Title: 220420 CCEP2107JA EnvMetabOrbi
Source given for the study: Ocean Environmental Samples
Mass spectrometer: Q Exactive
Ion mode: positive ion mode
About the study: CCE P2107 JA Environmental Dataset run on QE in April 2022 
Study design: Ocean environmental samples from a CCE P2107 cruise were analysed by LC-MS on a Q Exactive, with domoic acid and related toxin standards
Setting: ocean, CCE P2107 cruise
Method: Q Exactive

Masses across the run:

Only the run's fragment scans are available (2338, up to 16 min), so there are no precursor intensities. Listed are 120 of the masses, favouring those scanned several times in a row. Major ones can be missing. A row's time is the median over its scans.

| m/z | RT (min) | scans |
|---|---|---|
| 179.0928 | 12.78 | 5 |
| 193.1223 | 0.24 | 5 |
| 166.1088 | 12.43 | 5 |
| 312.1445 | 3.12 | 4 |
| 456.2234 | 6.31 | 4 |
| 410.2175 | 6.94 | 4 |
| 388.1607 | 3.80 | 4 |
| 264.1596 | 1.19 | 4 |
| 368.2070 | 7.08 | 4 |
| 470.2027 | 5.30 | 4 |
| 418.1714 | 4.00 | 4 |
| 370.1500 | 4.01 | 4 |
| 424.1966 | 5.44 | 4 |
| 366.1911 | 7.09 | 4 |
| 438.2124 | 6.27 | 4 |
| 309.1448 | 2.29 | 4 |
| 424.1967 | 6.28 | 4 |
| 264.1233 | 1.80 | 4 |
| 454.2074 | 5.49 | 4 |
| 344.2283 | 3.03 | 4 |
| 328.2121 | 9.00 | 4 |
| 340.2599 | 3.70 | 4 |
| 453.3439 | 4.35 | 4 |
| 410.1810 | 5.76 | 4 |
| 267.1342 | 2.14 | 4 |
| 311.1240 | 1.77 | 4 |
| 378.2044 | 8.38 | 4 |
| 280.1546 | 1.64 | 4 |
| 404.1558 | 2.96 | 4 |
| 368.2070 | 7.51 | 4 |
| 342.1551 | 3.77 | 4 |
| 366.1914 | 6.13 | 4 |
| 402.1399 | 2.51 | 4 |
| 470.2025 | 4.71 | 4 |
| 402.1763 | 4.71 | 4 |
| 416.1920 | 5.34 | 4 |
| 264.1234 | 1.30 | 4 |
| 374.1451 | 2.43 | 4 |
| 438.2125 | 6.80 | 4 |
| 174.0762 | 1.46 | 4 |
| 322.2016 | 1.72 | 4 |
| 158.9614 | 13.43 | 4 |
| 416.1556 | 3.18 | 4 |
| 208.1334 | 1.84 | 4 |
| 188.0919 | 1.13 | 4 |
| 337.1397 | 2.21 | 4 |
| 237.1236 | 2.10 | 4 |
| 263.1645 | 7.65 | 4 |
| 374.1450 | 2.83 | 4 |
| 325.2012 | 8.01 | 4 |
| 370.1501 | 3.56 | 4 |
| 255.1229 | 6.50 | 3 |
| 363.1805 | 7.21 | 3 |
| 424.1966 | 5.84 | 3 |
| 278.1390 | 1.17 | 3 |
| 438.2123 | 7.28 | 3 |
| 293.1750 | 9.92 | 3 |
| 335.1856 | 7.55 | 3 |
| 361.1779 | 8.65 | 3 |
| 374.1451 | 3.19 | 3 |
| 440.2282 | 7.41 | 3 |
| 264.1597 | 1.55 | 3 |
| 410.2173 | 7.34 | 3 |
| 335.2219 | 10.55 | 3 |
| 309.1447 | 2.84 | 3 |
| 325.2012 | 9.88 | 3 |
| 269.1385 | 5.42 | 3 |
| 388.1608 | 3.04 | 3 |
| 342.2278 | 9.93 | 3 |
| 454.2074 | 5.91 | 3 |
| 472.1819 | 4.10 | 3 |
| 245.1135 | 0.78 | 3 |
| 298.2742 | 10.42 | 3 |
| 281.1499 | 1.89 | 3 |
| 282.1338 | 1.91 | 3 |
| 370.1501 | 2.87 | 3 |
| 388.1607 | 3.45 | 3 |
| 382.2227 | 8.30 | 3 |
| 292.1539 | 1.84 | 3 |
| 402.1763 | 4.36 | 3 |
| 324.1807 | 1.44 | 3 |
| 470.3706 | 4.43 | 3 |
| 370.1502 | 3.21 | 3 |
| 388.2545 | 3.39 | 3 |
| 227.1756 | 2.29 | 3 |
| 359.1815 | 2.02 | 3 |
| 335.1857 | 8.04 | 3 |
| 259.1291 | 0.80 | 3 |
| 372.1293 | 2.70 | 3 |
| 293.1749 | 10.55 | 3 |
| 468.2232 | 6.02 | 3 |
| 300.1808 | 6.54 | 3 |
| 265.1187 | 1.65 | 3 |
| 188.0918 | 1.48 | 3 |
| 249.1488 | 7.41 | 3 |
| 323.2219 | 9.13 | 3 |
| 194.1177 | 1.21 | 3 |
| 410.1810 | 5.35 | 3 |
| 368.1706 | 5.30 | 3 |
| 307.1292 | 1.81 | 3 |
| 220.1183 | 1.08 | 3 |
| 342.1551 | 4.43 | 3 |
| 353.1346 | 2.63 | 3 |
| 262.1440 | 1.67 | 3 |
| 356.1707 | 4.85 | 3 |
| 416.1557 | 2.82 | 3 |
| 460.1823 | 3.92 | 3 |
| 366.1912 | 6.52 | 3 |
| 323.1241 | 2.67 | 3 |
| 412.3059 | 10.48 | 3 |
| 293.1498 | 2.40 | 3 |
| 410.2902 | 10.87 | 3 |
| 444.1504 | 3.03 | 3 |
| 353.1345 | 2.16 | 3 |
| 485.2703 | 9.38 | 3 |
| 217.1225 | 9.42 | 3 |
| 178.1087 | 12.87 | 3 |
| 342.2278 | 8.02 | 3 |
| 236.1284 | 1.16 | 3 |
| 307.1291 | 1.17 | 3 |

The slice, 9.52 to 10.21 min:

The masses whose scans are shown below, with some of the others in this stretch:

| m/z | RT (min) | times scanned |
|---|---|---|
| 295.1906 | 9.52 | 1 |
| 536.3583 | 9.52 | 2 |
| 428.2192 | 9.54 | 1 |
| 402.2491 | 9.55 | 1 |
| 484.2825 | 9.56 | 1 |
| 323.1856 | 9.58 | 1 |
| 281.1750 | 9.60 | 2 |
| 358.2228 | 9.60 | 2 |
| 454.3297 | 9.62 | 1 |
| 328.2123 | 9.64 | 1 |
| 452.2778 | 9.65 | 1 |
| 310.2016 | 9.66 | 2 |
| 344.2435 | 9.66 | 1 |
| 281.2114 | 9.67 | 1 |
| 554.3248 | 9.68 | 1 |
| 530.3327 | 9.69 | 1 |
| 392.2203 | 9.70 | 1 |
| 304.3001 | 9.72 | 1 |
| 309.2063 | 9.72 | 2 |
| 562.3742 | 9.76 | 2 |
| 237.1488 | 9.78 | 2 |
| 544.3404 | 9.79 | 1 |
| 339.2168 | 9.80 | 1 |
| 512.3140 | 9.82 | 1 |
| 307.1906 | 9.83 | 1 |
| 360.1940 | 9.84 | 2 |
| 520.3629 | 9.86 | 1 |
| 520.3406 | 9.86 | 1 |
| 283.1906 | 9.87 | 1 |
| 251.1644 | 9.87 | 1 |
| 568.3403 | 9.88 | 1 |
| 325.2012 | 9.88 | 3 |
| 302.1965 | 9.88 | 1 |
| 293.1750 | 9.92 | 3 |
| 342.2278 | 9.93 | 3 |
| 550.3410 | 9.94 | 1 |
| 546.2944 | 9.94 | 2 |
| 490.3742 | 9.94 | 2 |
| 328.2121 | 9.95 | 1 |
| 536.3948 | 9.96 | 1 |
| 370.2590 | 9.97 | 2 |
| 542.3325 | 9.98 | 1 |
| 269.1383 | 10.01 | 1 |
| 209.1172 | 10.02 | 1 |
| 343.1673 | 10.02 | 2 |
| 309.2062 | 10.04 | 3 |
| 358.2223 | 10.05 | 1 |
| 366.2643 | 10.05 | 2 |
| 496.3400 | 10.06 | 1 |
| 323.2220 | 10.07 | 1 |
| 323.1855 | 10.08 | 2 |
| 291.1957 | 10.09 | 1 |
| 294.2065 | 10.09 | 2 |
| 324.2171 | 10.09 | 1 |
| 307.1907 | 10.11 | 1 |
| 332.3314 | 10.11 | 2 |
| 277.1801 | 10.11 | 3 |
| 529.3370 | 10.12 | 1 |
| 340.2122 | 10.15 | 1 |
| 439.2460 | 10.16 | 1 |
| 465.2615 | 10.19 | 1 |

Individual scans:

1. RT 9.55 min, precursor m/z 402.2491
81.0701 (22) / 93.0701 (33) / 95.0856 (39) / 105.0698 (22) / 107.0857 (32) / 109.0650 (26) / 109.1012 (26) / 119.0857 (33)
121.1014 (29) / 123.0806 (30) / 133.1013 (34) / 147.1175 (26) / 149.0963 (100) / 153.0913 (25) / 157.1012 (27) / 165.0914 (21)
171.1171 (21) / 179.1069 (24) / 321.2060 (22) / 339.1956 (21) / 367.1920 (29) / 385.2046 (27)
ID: The ion is C20H36NO7+. Estimated probability 1.00.
Peak formulas, by exact mass:
- 321.2060: C19H29O4+
- 179.1069: C11H15O2+
- 171.1171: C13H15+
- 165.0914: C10H13O2+
- 157.1012: C12H13+
- 153.0913: C9H13O2+
- 149.0963: C10H13O+
- 147.1175: C11H15+
- 133.1013: C10H13+
- 123.0806: C8H11O+
- 121.1014: C9H13+
- 119.0857: C9H11+
- 109.1012: C8H13+
- 109.0650: C7H9O+
- 107.0857: C8H11+
- 105.0698: C8H9+
- 95.0856: C7H11+
- 93.0701: C7H9+
- 81.0701: C6H9+

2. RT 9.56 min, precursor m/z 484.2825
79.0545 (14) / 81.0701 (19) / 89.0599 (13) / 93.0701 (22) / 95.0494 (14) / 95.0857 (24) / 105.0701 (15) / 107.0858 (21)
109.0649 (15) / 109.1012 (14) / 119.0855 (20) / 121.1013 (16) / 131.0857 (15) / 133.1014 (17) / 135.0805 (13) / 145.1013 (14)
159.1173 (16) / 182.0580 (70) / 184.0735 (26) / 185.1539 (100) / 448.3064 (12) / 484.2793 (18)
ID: C25H43NO6P+ fits the precursor's mass; [M+H]+ of C25H42NO6P. Structure not assigned.
Peak formulas, by exact mass:
- 484.2793: C25H43NO6P+ precursor
- 185.1539: C11H21O2+
- 184.0735: C5H15NO4P+
- 182.0580: C5H13NO4P+
- 159.1173: C12H15+
- 145.1013: C11H13+
- 135.0805: C9H11O+
- 133.1014: C10H13+
- 131.0857: C10H11+
- 121.1013: C9H13+
- 119.0855: C9H11+
- 109.1012: C8H13+
- 109.0649: C7H9O+
- 107.0858: C8H11+
- 105.0701: C8H9+
- 95.0857: C7H11+
- 95.0494: C6H7O+
- 93.0701: C7H9+
- 81.0701: C6H9+
- 79.0545: C6H7+

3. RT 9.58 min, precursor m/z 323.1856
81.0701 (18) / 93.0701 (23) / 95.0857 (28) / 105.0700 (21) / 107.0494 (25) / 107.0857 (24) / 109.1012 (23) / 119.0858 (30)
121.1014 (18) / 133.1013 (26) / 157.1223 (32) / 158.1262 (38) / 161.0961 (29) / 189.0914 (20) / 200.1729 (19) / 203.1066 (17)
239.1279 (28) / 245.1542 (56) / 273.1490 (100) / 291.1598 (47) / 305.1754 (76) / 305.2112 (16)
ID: The ion is C18H27O5+. Estimated probability 1.00.
Peak formulas, by exact mass:
- 305.1754: C18H25O4+
- 291.1598: C17H23O4+
- 273.1490: C17H21O3+
- 245.1542: C16H21O2+
- 239.1279: C13H19O4+
- 203.1066: C13H15O2+
- 189.0914: C12H13O2+
- 161.0961: C11H13O+
- 157.1223: C9H17O2+
- 133.1013: C10H13+
- 121.1014: C9H13+
- 119.0858: C9H11+
- 109.1012: C8H13+
- 107.0857: C8H11+
- 107.0494: C7H7O+
- 105.0700: C8H9+
- 95.0857: C7H11+
- 93.0701: C7H9+
- 81.0701: C6H9+

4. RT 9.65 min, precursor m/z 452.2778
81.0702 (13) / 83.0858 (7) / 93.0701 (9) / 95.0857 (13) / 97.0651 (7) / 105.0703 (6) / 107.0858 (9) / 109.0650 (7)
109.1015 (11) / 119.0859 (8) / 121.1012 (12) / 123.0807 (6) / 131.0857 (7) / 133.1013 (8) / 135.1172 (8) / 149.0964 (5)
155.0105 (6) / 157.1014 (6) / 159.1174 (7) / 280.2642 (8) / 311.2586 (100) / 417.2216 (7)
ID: Fragments are those of a lysophosphatidylethanolamine. Mass fits LPE 16:1, C21H42NO7P, as [M+H]+.
Peak formulas, by exact mass:
- 311.2586: C19H35O3+
- 280.2642: C18H34NO+
- 159.1174: C12H15+
- 157.1014: C12H13+
- 155.0105: C3H8O5P+
- 149.0964: C10H13O+
- 135.1172: C10H15+
- 133.1013: C10H13+
- 131.0857: C10H11+
- 123.0807: C8H11O+
- 121.1012: C9H13+
- 119.0859: C9H11+
- 109.1015: C8H13+
- 109.0650: C7H9O+
- 107.0858: C8H11+
- 105.0703: C8H9+
- 97.0651: C6H9O+
- 95.0857: C7H11+
- 93.0701: C7H9+
- 83.0858: C6H11+
- 81.0702: C6H9+

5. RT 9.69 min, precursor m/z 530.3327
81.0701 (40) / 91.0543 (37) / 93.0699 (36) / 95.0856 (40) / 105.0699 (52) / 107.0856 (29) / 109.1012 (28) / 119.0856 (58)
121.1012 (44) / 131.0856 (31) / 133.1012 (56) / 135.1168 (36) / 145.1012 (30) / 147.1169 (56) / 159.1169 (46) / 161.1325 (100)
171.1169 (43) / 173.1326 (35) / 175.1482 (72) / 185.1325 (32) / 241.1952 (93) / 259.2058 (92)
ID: C27H48NO9+; most likely C27H44O9 as [M+NH4]+. No structure assigned. Estimated probability 0.97.
Peak formulas, by exact mass:
- 259.2058: C18H27O+
- 241.1952: C18H25+
- 185.1325: C14H17+
- 175.1482: C13H19+
- 173.1326: C13H17+
- 171.1169: C13H15+
- 161.1325: C12H17+
- 159.1169: C12H15+
- 147.1169: C11H15+
- 145.1012: C11H13+
- 135.1168: C10H15+
- 133.1012: C10H13+
- 131.0856: C10H11+
- 121.1012: C9H13+
- 119.0856: C9H11+
- 109.1012: C8H13+
- 107.0856: C8H11+
- 105.0699: C8H9+
- 95.0856: C7H11+
- 93.0699: C7H9+
- 91.0543: C7H7+
- 81.0701: C6H9+

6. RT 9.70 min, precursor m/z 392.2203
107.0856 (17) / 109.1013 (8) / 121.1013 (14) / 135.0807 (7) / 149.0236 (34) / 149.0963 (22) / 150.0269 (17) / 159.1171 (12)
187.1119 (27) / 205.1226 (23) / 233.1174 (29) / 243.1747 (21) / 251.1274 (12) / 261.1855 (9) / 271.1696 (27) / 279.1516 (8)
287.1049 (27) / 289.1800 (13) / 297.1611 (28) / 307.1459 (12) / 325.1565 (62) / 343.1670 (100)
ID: The ion is C19H35ClNO5+. Estimated probability 0.91.
Peak formulas, by exact mass:
- 343.1670: C18H28ClO4+
- 325.1565: C18H26ClO3+
- 307.1459: C18H24ClO2+
- 297.1611: C17H26ClO2+
- 279.1516: C17H24ClO+
- 261.1855: C17H25O2+
- 243.1747: C17H23O+
- 205.1226: C13H17O2+
- 187.1119: C13H15O+
- 159.1171: C12H15+
- 149.0963: C10H13O+
- 149.0236: C8H5O3+
- 135.0807: C9H11O+
- 121.1013: C9H13+
- 109.1013: C8H13+
- 107.0856: C8H11+

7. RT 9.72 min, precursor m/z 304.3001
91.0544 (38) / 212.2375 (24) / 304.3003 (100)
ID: The ion is C21H38N+. Estimated probability 1.00. Likely class: Benzene and substituted derivatives.
Peak formulas, by exact mass:
- 304.3003: C21H38N+ precursor
- 212.2375: C14H30N+
- 91.0544: C7H7+

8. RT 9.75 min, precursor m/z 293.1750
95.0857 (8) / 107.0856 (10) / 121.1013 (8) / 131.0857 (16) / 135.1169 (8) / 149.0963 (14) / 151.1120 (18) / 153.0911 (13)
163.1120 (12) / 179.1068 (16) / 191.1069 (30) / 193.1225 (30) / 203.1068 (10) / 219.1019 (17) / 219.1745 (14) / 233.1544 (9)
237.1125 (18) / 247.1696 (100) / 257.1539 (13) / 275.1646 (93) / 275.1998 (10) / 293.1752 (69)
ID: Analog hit: artemisinin | CC1CCC2C(C)C(=O)OC3OC4(C)CCC1C32OO4 | [M+H-H2O]+ | delta +28.0313 | +C2H4. Ion formula C17H25O4+. Treat the relationship as a lead only.
Peak formulas, by exact mass:
- 293.1752: C17H25O4+ precursor
- 275.1646: C17H23O3+
- 257.1539: C17H21O2+
- 247.1696: C16H23O2+
- 233.1544: C15H21O2+
- 219.1745: C15H23O+
- 193.1225: C12H17O2+
- 191.1069: C12H15O2+
- 179.1068: C11H15O2+
- 163.1120: C11H15O+
- 153.0911: C9H13O2+
- 151.1120: C10H15O+
- 149.0963: C10H13O+
- 135.1169: C10H15+
- 131.0857: C10H11+
- 121.1013: C9H13+
- 107.0856: C8H11+
- 95.0857: C7H11+

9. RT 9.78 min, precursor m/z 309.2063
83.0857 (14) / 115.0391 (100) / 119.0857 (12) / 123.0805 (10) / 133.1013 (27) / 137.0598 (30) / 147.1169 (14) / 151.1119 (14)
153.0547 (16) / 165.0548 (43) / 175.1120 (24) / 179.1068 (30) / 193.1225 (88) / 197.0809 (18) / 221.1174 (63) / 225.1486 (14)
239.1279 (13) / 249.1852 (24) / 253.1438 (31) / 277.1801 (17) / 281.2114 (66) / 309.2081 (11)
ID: The ion is C18H29O4+. Estimated probability 1.00.
Peak formulas, by exact mass:
- 309.2081: C18H29O4+ precursor
- 281.2114: C17H29O3+
- 277.1801: C17H25O3+
- 253.1438: C14H21O4+
- 249.1852: C16H25O2+
- 239.1279: C13H19O4+
- 225.1486: C13H21O3+
- 221.1174: C13H17O3+
- 197.0809: C10H13O4+
- 193.1225: C12H17O2+
- 179.1068: C11H15O2+
- 175.1120: C12H15O+
- 165.0548: C9H9O3+
- 153.0547: C8H9O3+
- 151.1119: C10H15O+
- 147.1169: C11H15+
- 137.0598: C8H9O2+
- 133.1013: C10H13+
- 123.0805: C8H11O+
- 119.0857: C9H11+
- 115.0391: C5H7O3+
- 83.0857: C6H11+

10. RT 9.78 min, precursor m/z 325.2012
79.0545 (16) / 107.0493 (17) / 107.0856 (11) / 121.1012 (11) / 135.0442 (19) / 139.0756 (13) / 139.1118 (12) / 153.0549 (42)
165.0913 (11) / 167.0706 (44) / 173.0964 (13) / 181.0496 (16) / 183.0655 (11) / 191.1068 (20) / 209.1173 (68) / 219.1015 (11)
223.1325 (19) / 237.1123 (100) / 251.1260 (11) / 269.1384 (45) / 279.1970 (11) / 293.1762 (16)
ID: The ion is C18H29O5+. Estimated probability 0.95.
Peak formulas, by exact mass:
- 269.1384: C14H21O5+
- 237.1123: C13H17O4+
- 223.1325: C13H19O3+
- 209.1173: C12H17O3+
- 191.1068: C12H15O2+
- 183.0655: C9H11O4+
- 181.0496: C9H9O4+
- 173.0964: C12H13O+
- 167.0706: C9H11O3+
- 165.0913: C10H13O2+
- 153.0549: C8H9O3+
- 139.1118: C9H15O+
- 139.0756: C8H11O2+
- 135.0442: C8H7O2+
- 121.1012: C9H13+
- 107.0856: C8H11+
- 107.0493: C7H7O+
- 79.0545: C6H7+

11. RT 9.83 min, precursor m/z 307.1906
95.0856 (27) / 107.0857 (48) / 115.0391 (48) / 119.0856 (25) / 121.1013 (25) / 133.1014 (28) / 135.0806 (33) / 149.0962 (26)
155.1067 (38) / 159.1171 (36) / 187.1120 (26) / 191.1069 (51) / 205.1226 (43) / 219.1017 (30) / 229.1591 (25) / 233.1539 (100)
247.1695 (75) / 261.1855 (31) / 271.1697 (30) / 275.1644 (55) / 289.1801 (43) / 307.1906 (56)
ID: The ion is C18H27O4+. Estimated probability 1.00.
Peak formulas, by exact mass:
- 307.1906: C18H27O4+ precursor
- 289.1801: C18H25O3+
- 275.1644: C17H23O3+
- 271.1697: C18H23O2+
- 261.1855: C17H25O2+
- 247.1695: C16H23O2+
- 233.1539: C15H21O2+
- 229.1591: C16H21O+
- 219.1017: C13H15O3+
- 205.1226: C13H17O2+
- 191.1069: C12H15O2+
- 187.1120: C13H15O+
- 159.1171: C12H15+
- 155.1067: C9H15O2+
- 149.0962: C10H13O+
- 135.0806: C9H11O+
- 133.1014: C10H13+
- 121.1013: C9H13+
- 119.0856: C9H11+
- 115.0391: C5H7O3+
- 107.0857: C8H11+
- 95.0856: C7H11+

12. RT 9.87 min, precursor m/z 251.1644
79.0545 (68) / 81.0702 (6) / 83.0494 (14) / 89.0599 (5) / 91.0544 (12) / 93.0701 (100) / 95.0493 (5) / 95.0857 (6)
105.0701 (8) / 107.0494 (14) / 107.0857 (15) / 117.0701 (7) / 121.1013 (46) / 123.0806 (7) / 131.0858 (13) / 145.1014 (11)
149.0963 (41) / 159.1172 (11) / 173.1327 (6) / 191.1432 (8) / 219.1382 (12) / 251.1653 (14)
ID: The ion is C15H23O3+. May be an in-source fragment. Estimated probability 1.00.
Peak formulas, by exact mass:
- 251.1653: C15H23O3+ precursor
- 219.1382: C14H19O2+
- 191.1432: C13H19O+
- 173.1327: C13H17+
- 159.1172: C12H15+
- 149.0963: C10H13O+
- 145.1014: C11H13+
- 131.0858: C10H11+
- 123.0806: C8H11O+
- 121.1013: C9H13+
- 117.0701: C9H9+
- 107.0857: C8H11+
- 107.0494: C7H7O+
- 105.0701: C8H9+
- 95.0857: C7H11+
- 95.0493: C6H7O+
- 93.0701: C7H9+
- 91.0544: C7H7+
- 83.0494: C5H7O+
- 81.0702: C6H9+
- 79.0545: C6H7+

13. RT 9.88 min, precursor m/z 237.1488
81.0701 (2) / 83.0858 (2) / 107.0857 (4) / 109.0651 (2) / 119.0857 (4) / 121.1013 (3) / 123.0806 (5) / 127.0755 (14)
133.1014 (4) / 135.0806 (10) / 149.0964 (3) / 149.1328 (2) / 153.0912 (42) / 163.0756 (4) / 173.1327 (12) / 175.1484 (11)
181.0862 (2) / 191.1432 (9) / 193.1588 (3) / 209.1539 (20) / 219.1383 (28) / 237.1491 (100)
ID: C14H21O3+; most likely C14H20O3 as [M+H]+. No structure assigned. Estimated probability 0.70.
Peak formulas, by exact mass:
- 237.1491: C14H21O3+ precursor
- 219.1383: C14H19O2+
- 209.1539: C13H21O2+
- 193.1588: C13H21O+
- 191.1432: C13H19O+
- 181.0862: C10H13O3+
- 175.1484: C13H19+
- 173.1327: C13H17+
- 163.0756: C10H11O2+
- 153.0912: C9H13O2+
- 149.1328: C11H17+
- 149.0964: C10H13O+
- 135.0806: C9H11O+
- 133.1014: C10H13+
- 127.0755: C7H11O2+
- 123.0806: C8H11O+
- 121.1013: C9H13+
- 119.0857: C9H11+
- 109.0651: C7H9O+
- 107.0857: C8H11+
- 83.0858: C6H11+
- 81.0701: C6H9+

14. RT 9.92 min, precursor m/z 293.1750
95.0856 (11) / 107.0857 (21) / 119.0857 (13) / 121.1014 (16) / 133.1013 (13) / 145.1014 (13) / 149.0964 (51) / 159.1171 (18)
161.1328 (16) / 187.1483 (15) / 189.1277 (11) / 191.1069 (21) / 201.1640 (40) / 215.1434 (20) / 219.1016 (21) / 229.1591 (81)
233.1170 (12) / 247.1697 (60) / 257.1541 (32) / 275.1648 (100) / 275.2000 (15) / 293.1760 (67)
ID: The ion is C17H25O4+. Estimated probability 1.00.
Peak formulas, by exact mass:
- 293.1760: C17H25O4+ precursor
- 275.1648: C17H23O3+
- 257.1541: C17H21O2+
- 247.1697: C16H23O2+
- 233.1170: C14H17O3+
- 229.1591: C16H21O+
- 219.1016: C13H15O3+
- 215.1434: C15H19O+
- 201.1640: C15H21+
- 191.1069: C12H15O2+
- 189.1277: C13H17O+
- 187.1483: C14H19+
- 161.1328: C12H17+
- 159.1171: C12H15+
- 149.0964: C10H13O+
- 145.1014: C11H13+
- 133.1013: C10H13+
- 121.1014: C9H13+
- 119.0857: C9H11+
- 107.0857: C8H11+
- 95.0856: C7H11+

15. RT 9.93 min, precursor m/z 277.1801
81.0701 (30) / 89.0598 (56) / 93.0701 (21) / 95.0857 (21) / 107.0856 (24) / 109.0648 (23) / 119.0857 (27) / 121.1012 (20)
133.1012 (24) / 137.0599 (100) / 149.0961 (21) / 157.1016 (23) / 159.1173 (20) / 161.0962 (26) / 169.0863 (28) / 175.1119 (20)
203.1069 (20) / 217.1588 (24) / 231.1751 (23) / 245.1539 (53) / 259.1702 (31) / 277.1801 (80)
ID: The ion is C17H25O3+. Estimated probability 1.00.
Peak formulas, by exact mass:
- 277.1801: C17H25O3+ precursor
- 259.1702: C17H23O2+
- 245.1539: C16H21O2+
- 231.1751: C16H23O+
- 217.1588: C15H21O+
- 203.1069: C13H15O2+
- 175.1119: C12H15O+
- 169.0863: C9H13O3+
- 161.0962: C11H13O+
- 159.1173: C12H15+
- 157.1016: C12H13+
- 149.0961: C10H13O+
- 137.0599: C8H9O2+
- 133.1012: C10H13+
- 121.1012: C9H13+
- 119.0857: C9H11+
- 109.0648: C7H9O+
- 107.0856: C8H11+
- 95.0857: C7H11+
- 93.0701: C7H9+
- 81.0701: C6H9+

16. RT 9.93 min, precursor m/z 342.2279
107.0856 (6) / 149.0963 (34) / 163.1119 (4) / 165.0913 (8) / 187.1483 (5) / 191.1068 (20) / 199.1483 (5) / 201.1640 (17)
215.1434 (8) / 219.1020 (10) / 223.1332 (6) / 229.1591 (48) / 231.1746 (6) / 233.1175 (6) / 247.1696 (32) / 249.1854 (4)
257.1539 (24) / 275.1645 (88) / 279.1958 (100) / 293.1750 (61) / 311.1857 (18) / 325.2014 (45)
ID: C18H32NO5+; most likely C18H28O5 as [M+NH4]+. No structure assigned. Estimated probability 0.99.
Peak formulas, by exact mass:
- 325.2014: C18H29O5+
- 311.1857: C17H27O5+
- 293.1750: C17H25O4+
- 279.1958: C17H27O3+
- 275.1645: C17H23O3+
- 257.1539: C17H21O2+
- 249.1854: C16H25O2+
- 247.1696: C16H23O2+
- 231.1746: C16H23O+
- 229.1591: C16H21O+
- 223.1332: C13H19O3+
- 215.1434: C15H19O+
- 201.1640: C15H21+
- 199.1483: C15H19+
- 187.1483: C14H19+
- 165.0913: C10H13O2+
- 163.1119: C11H15O+
- 149.0963: C10H13O+
- 107.0856: C8H11+

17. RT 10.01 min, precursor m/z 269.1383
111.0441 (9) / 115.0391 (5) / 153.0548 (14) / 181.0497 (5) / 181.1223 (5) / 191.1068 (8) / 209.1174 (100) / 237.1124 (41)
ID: The ion is C14H21O5+. Estimated probability 1.00.
Peak formulas, by exact mass:
- 237.1124: C13H17O4+
- 209.1174: C12H17O3+
- 191.1068: C12H15O2+
- 181.1223: C11H17O2+
- 181.0497: C9H9O4+
- 153.0548: C8H9O3+
- 115.0391: C5H7O3+
- 111.0441: C6H7O2+

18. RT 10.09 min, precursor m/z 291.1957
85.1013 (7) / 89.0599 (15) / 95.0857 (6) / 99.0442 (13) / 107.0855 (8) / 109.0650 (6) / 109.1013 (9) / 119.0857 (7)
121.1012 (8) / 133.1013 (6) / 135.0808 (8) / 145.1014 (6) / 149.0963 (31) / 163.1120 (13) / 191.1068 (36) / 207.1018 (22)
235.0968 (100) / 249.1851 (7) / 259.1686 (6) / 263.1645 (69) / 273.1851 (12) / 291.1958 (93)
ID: The ion is C18H27O3+. Estimated probability 1.00.
Peak formulas, by exact mass:
- 291.1958: C18H27O3+ precursor
- 273.1851: C18H25O2+
- 263.1645: C16H23O3+
- 259.1686: C17H23O2+
- 249.1851: C16H25O2+
- 207.1018: C12H15O3+
- 191.1068: C12H15O2+
- 163.1120: C11H15O+
- 149.0963: C10H13O+
- 145.1014: C11H13+
- 135.0808: C9H11O+
- 133.1013: C10H13+
- 121.1012: C9H13+
- 119.0857: C9H11+
- 109.1013: C8H13+
- 109.0650: C7H9O+
- 107.0855: C8H11+
- 99.0442: C5H7O2+
- 95.0857: C7H11+
- 85.1013: C6H13+

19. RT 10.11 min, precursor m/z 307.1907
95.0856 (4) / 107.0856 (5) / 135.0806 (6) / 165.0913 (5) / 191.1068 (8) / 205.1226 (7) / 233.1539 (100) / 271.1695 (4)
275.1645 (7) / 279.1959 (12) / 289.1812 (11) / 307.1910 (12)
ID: The ion is C18H27O4+. Estimated probability 1.00.
Peak formulas, by exact mass:
- 307.1910: C18H27O4+ precursor
- 289.1812: C18H25O3+
- 279.1959: C17H27O3+
- 275.1645: C17H23O3+
- 271.1695: C18H23O2+
- 233.1539: C15H21O2+
- 205.1226: C13H17O2+
- 191.1068: C12H15O2+
- 165.0913: C10H13O2+
- 135.0806: C9H11O+
- 107.0856: C8H11+
- 95.0856: C7H11+

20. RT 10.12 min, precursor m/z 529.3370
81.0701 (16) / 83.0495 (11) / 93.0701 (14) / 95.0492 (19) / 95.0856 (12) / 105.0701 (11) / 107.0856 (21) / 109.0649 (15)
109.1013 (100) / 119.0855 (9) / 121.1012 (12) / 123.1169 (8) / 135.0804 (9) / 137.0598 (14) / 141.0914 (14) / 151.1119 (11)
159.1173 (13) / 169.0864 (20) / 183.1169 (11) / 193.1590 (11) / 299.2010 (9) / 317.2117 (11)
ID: Tentative composition C28H49O9+. This ion alone may not settle the call. Estimated probability 0.84.
Peak formulas, by exact mass:
- 193.1590: C13H21O+
- 183.1169: C14H15+
- 169.0864: C9H13O3+
- 159.1173: C12H15+
- 151.1119: C10H15O+
- 141.0914: C8H13O2+
- 137.0598: C8H9O2+
- 135.0804: C9H11O+
- 123.1169: C9H15+
- 121.1012: C9H13+
- 119.0855: C9H11+
- 109.1013: C8H13+
- 109.0649: C7H9O+
- 107.0856: C8H11+
- 105.0701: C8H9+
- 95.0856: C7H11+
- 95.0492: C6H7O+
- 93.0701: C7H9+
- 83.0495: C5H7O+
- 81.0701: C6H9+

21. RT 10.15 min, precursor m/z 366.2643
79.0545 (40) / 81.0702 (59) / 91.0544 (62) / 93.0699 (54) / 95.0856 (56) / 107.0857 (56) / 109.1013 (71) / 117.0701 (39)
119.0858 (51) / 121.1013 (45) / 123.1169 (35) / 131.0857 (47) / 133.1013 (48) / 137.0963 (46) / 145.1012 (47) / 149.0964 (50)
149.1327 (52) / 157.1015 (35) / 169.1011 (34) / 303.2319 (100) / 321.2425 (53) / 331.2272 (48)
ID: C21H36NO4+; most likely C21H32O4 as [M+NH4]+. No structure assigned. Estimated probability 0.85.
Peak formulas, by exact mass:
- 331.2272: C21H31O3+
- 321.2425: C20H33O3+
- 303.2319: C20H31O2+
- 169.1011: C13H13+
- 157.1015: C12H13+
- 149.1327: C11H17+
- 149.0964: C10H13O+
- 145.1012: C11H13+
- 137.0963: C9H13O+
- 133.1013: C10H13+
- 131.0857: C10H11+
- 123.1169: C9H15+
- 121.1013: C9H13+
- 119.0858: C9H11+
- 117.0701: C9H9+
- 109.1013: C8H13+
- 107.0857: C8H11+
- 95.0856: C7H11+
- 93.0699: C7H9+
- 91.0544: C7H7+
- 81.0702: C6H9+
- 79.0545: C6H7+

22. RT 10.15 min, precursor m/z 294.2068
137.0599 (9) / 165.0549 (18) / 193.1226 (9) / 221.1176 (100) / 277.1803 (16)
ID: The ion is C17H28NO3+. Estimated probability 1.00.
Peak formulas, by exact mass:
- 277.1803: C17H25O3+
- 221.1176: C13H17O3+
- 193.1226: C12H17O2+
- 165.0549: C9H9O3+
- 137.0599: C8H9O2+

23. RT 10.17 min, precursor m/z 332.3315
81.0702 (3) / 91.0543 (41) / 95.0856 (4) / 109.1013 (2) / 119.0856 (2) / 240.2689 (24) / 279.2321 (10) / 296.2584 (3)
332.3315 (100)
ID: Benzyl-dimethyl-tetradecylammonium, CCCCCCCCCCCCCC[N+](C)(C)Cc1ccccc1 or a close isomer (C23H42N, [M]+). Estimated probability 0.91. Likely class: Benzene and substituted derivatives.
Peak formulas, by exact mass:
- 332.3315: C23H42N+ precursor
- 240.2689: C16H34N+
- 119.0856: C9H11+
- 109.1013: C8H13+
- 95.0856: C7H11+
- 91.0543: C7H7+
- 81.0702: C6H9+

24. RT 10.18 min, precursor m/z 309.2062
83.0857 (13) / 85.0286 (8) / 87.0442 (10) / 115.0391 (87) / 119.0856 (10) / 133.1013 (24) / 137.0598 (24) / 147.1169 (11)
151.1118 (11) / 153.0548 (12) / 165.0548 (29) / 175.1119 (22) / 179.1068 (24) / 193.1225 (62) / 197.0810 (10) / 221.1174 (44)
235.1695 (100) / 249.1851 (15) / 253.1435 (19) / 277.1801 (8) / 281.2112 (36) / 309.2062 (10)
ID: The ion is C18H29O4+. Estimated probability 1.00.
Peak formulas, by exact mass:
- 309.2062: C18H29O4+ precursor
- 281.2112: C17H29O3+
- 277.1801: C17H25O3+
- 253.1435: C14H21O4+
- 249.1851: C16H25O2+
- 235.1695: C15H23O2+
- 221.1174: C13H17O3+
- 197.0810: C10H13O4+
- 193.1225: C12H17O2+
- 179.1068: C11H15O2+
- 175.1119: C12H15O+
- 165.0548: C9H9O3+
- 153.0548: C8H9O3+
- 151.1118: C10H15O+
- 147.1169: C11H15+
- 137.0598: C8H9O2+
- 133.1013: C10H13+
- 119.0856: C9H11+
- 115.0391: C5H7O3+
- 87.0442: C4H7O2+
- 85.0286: C4H5O2+
- 83.0857: C6H11+

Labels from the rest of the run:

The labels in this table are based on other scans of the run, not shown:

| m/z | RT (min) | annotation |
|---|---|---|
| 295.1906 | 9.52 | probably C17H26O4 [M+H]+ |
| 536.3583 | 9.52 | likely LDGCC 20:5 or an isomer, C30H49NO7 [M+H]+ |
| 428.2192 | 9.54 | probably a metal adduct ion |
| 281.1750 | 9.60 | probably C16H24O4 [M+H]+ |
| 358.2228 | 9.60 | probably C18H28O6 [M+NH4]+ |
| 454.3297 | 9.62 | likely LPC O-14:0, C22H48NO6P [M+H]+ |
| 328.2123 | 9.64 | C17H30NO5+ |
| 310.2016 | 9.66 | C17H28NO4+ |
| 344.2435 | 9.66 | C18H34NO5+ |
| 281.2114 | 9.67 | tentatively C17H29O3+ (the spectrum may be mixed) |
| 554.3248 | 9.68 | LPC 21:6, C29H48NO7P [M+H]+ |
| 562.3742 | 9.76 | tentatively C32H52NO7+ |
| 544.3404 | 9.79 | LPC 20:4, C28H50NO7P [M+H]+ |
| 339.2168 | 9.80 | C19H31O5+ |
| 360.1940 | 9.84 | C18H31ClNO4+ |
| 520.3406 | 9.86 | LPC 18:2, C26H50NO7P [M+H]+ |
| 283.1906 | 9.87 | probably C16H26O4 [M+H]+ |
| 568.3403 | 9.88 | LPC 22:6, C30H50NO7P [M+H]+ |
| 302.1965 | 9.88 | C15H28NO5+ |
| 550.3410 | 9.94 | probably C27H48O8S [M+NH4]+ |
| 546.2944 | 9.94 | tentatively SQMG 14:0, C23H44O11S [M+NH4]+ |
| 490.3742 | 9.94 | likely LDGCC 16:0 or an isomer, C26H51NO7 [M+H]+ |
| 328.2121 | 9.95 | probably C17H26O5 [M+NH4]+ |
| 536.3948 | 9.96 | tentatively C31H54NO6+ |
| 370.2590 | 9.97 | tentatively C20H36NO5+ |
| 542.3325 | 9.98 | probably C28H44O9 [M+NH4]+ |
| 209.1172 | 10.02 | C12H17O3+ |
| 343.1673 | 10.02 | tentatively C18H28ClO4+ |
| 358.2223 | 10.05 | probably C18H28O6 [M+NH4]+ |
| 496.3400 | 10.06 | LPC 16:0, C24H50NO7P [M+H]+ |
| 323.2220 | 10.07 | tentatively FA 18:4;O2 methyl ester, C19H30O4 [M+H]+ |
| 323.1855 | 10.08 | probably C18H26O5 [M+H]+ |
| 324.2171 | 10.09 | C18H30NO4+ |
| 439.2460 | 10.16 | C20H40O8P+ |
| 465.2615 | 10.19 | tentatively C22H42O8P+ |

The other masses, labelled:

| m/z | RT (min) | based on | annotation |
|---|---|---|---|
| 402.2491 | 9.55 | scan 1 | C20H36NO7+ |
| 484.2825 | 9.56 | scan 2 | probably C25H42NO6P [M+H]+ |
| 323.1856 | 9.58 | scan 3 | C18H27O5+ |
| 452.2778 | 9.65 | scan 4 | LPE 16:1, C21H42NO7P [M+H]+ |
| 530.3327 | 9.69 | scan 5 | probably C27H44O9 [M+NH4]+ |
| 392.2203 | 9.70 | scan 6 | C19H35ClNO5+ |
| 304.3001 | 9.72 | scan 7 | C21H38N+ |
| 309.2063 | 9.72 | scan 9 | C18H29O4+ |
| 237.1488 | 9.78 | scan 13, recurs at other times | probably C14H20O3 [M+H]+ (perhaps background, or a peak's tail) |
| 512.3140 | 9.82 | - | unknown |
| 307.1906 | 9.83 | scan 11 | C18H27O4+ |
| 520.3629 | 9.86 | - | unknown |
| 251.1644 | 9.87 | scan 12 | C15H23O3+ |
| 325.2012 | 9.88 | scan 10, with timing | probably [M+H]+ of the molecule that gives 342.2278 (C18H28O5) |
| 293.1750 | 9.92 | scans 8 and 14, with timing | probably [M+H-H2O]+ of the molecule that gives 328.2121 (C17H26O5) |
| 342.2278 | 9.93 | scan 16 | probably C18H28O5 [M+NH4]+ |
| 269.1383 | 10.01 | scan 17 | C14H21O5+ |
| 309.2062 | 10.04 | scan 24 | C18H29O4+ |
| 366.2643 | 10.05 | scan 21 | probably C21H32O4 [M+NH4]+ |
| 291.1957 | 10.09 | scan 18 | C18H27O3+ |
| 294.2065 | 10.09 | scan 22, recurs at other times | C17H28NO3+ (perhaps background, or a peak's tail) |
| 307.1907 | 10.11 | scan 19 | C18H27O4+ |
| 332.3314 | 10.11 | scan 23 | Benzyl-dimethyl-tetradecylammonium or an isomer, C23H42N [M]+, usually a lab contaminant |
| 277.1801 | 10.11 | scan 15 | C17H25O3+ |
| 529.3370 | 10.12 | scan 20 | tentatively C28H49O9+ |
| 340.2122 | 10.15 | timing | probably [M+NH4]+ of the molecule that gives 323.1855 (C18H26O5) |

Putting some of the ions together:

- At 9.93 min, 2 masses probably come from one molecule, C18H28O5: 342.2278 [M+NH4]+ and 325.2012 [M+H]+.
- At 9.95 min, 2 masses probably come from one molecule, C17H26O5: 328.2121 [M+NH4]+ and 293.1750 [M+H-H2O]+.
- At 10.08 min, 2 masses probably come from one molecule, C18H26O5: 323.1855 [M+H]+ and 340.2122 [M+NH4]+.